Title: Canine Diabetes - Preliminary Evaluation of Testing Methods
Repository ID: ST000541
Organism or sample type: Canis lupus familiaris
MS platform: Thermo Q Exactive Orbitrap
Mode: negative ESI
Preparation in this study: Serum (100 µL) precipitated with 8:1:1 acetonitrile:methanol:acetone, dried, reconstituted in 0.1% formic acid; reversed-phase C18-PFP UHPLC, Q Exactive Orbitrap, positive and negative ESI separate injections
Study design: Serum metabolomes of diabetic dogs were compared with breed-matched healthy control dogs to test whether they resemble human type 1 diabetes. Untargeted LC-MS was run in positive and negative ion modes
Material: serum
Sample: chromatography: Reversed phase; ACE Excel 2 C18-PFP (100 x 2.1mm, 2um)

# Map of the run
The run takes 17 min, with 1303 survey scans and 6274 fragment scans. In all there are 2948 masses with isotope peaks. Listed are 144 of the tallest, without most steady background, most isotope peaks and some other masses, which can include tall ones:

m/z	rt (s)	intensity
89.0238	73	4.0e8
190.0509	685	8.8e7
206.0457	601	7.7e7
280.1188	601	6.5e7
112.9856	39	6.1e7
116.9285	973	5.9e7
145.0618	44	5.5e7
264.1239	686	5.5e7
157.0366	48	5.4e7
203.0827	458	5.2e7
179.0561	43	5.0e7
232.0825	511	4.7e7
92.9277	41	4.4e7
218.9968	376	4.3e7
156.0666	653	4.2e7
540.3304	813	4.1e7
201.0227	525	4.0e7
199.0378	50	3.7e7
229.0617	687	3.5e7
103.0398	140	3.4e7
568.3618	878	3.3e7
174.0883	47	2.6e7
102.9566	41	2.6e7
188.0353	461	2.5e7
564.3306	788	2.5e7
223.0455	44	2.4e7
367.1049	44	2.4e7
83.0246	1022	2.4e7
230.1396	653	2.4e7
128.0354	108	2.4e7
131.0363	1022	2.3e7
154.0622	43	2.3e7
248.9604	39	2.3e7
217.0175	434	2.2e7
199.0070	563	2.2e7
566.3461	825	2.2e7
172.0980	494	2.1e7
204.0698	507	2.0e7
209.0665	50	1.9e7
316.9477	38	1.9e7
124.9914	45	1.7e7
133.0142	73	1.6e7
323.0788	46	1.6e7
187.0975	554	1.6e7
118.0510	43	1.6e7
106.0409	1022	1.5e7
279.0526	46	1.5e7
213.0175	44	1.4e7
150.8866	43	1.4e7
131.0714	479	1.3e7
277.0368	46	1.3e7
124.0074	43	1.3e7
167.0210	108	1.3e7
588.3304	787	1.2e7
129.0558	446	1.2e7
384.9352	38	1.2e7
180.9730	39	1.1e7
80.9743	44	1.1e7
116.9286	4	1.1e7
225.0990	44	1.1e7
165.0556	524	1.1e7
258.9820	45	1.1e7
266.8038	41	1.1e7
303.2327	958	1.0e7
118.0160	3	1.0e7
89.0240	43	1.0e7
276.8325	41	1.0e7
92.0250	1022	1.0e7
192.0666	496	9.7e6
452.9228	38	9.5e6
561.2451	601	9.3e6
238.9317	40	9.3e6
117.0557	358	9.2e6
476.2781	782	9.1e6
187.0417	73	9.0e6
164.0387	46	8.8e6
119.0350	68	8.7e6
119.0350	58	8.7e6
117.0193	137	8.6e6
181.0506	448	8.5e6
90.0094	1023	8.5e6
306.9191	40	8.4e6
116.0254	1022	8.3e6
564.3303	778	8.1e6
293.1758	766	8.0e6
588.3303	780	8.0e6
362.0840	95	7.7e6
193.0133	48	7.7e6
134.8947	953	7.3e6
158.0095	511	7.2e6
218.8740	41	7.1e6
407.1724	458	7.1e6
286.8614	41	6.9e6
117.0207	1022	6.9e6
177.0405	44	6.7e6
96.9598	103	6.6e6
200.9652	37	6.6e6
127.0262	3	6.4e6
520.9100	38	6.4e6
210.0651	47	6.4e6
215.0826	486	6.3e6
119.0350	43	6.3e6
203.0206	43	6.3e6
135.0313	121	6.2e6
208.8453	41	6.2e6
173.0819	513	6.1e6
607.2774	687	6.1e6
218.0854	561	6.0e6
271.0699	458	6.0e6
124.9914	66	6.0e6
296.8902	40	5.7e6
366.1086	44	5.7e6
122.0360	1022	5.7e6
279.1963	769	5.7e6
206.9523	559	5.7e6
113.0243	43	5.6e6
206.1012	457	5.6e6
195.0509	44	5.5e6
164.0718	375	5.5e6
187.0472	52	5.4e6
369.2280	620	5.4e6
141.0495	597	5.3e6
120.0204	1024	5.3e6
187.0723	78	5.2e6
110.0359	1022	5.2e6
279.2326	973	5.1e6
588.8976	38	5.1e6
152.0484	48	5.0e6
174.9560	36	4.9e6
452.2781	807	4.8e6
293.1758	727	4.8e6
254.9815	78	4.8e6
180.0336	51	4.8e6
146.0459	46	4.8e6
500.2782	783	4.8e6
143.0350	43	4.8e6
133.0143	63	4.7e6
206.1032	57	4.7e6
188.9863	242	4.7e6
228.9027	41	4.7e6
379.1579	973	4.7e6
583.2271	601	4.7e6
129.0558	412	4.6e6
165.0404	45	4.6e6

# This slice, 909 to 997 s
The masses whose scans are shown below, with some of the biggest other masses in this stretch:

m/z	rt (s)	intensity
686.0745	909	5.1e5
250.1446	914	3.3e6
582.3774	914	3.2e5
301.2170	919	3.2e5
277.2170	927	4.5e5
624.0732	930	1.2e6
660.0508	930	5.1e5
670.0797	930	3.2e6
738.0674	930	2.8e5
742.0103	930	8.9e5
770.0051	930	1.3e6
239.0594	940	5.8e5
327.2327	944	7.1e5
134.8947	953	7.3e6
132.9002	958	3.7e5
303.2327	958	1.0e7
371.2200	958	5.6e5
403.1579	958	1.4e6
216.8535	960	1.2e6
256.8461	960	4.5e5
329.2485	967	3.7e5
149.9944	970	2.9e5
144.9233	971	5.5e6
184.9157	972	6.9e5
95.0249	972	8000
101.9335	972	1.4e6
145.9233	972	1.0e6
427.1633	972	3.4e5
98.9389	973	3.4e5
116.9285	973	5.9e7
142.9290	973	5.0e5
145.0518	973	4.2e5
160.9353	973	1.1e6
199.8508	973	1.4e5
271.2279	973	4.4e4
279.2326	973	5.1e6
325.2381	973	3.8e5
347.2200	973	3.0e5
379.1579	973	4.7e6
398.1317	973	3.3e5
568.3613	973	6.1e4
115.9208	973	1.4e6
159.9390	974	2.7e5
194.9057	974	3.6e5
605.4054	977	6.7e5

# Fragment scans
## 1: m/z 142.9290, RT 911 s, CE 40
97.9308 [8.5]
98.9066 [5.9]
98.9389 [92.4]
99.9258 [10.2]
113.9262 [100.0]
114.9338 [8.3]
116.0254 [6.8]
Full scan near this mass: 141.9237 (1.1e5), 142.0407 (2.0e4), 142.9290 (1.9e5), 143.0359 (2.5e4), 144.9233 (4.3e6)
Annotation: Likely inorganic or metal-containing ion.

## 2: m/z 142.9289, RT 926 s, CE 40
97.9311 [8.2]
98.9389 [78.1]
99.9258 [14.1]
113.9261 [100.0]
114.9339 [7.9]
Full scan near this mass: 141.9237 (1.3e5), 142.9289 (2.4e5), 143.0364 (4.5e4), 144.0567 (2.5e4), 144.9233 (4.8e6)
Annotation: Likely inorganic or metal-containing ion.

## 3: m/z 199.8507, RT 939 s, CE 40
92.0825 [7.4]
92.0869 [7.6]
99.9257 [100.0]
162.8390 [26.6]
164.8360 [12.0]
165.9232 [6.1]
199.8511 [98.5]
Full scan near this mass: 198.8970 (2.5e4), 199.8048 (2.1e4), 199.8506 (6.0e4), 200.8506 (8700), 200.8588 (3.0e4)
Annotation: Likely inorganic or metal-containing ion.

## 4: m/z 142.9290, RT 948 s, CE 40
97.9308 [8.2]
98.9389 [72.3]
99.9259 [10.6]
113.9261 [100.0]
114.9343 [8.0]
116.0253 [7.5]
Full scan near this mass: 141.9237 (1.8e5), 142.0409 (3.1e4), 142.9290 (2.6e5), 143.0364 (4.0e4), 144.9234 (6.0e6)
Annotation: Likely inorganic or metal-containing ion.

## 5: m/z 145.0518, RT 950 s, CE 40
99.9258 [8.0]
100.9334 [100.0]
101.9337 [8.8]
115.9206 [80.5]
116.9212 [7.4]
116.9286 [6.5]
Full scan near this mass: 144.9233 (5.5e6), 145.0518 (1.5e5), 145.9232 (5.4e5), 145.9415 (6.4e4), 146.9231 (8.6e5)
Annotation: Likely inorganic or metal-containing ion. The spectrum may be mixed.

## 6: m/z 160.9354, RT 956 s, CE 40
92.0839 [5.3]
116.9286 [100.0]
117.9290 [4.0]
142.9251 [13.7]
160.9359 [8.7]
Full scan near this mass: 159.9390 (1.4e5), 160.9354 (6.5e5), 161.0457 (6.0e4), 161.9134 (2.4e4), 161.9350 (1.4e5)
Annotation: Likely inorganic or metal-containing ion.

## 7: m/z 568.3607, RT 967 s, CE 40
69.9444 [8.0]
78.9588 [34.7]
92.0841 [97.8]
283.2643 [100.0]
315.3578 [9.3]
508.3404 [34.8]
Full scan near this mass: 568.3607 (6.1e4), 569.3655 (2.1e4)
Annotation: [M+HCOO]- of LPC 18:0, C26H54NO7P (rule-based lipid annotation).
Peaks: 508.3404 = C25H51NO7P- loss of C2H4O2; 283.2643 = C18H35O2-; 78.9588 = O3P-

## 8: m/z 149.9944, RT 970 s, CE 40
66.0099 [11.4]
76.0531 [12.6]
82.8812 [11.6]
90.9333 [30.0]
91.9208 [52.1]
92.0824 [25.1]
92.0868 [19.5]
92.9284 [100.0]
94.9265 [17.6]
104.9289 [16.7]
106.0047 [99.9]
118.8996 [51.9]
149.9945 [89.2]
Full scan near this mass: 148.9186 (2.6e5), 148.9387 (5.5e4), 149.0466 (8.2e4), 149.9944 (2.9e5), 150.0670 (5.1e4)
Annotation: Likely inorganic or metal-containing ion. This scan alone may not settle the call.

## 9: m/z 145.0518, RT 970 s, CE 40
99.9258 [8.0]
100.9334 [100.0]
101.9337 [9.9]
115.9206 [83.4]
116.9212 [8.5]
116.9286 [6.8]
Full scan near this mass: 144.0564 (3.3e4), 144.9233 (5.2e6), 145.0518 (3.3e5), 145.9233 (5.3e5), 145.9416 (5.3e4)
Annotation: Likely inorganic or metal-containing ion. The spectrum may be mixed.

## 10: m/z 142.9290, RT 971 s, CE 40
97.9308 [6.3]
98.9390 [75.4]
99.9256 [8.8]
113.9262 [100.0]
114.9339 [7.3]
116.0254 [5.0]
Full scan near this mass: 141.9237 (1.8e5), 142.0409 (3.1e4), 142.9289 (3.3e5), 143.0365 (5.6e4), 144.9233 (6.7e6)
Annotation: Likely inorganic or metal-containing ion.

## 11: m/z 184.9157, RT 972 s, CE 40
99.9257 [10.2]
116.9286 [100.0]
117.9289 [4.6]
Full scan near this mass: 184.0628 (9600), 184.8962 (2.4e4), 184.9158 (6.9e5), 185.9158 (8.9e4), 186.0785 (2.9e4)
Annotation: Likely inorganic or metal-containing ion.

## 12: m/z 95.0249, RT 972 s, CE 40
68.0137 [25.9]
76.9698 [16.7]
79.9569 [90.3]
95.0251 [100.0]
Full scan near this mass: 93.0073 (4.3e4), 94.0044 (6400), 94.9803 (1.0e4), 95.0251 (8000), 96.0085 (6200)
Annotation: Tentative composition C4H3N2O-. The call may need more than this one scan. The spectrum may be mixed.

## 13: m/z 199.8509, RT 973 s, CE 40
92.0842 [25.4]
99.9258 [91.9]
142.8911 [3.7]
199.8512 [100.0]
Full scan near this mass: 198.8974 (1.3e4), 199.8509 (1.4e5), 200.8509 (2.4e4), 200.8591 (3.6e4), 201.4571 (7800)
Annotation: Likely inorganic or metal-containing ion. This scan alone may not settle the call.

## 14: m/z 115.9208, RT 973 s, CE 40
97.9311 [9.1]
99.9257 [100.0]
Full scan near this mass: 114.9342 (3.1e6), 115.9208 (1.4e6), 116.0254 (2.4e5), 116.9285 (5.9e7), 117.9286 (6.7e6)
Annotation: Likely inorganic or metal-containing ion. This scan alone may not settle the call.

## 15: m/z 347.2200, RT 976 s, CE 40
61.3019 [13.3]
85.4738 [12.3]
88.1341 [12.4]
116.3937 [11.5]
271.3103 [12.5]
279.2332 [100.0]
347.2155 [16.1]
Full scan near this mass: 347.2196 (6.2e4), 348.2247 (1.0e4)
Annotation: Tentative composition C19H32NaO4-. This ion alone may not settle the call.
Peaks: 279.2332 = C18H31O2- loss of CHNaO2

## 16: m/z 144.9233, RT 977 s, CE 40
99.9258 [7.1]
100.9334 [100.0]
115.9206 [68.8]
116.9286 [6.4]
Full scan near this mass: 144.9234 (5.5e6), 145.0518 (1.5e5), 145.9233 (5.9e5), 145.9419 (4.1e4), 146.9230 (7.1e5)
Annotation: Likely inorganic or metal-containing ion.

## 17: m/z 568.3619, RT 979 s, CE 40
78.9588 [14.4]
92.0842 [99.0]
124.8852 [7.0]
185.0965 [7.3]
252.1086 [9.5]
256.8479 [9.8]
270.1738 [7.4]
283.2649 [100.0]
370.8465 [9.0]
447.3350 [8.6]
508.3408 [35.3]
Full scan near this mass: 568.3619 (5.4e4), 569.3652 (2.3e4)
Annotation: lysophosphatidylcholine; LPC 18:0; C26H54NO7P; [M+HCOO]-.
Peaks: 508.3408 = C25H51NO7P- loss of C2H4O2; 283.2649 = C18H35O2-; 185.0965 = C13H13O-; 78.9588 = O3P-

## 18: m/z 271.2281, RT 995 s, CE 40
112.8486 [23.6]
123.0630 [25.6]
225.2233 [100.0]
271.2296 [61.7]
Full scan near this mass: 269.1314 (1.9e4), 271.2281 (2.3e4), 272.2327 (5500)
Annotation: Ion formula C16H31O3-; adduct and structure open. Likely class: Fatty Acyls. Possibly formed in the source.
Peaks: 271.2296 = C16H31O3- precursor; 225.2233 = C15H29O- loss of CH2O2

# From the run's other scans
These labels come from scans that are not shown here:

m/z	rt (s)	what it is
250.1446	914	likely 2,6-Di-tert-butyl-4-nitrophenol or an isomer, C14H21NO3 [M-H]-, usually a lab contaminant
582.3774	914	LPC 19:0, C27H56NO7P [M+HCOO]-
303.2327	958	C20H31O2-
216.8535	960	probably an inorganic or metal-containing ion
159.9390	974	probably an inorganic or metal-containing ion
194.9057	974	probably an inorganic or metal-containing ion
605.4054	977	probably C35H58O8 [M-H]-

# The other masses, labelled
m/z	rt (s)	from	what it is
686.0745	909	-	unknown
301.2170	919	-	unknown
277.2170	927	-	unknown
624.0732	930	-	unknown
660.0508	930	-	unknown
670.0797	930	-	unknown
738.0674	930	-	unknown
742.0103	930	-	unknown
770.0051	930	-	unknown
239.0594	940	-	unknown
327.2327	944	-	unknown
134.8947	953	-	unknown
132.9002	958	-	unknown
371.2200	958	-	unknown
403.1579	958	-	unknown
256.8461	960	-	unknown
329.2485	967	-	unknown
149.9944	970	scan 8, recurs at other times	probably an inorganic or metal-containing ion (perhaps background, or a peak's tail)
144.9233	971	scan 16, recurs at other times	probably an inorganic or metal-containing ion (perhaps background, or a peak's tail)
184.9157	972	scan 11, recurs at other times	probably an inorganic or metal-containing ion (perhaps background, or a peak's tail)
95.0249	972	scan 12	tentatively C4H3N2O- (the spectrum may be mixed)
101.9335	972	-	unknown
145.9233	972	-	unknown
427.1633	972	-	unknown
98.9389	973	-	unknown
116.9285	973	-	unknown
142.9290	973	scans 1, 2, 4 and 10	probably an inorganic or metal-containing ion
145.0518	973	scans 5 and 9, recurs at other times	probably an inorganic or metal-containing ion (perhaps background, or a peak's tail)
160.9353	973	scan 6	probably an inorganic or metal-containing ion
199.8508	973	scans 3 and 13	probably an inorganic or metal-containing ion
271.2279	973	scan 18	C16H31O3-
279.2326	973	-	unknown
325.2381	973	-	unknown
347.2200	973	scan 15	tentatively C19H32NaO4-
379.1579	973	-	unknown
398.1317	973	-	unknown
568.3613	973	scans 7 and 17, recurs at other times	LPC 18:0, C26H54NO7P [M+HCOO]- (perhaps background, or a peak's tail)
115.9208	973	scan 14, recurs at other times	probably an inorganic or metal-containing ion (perhaps background, or a peak's tail)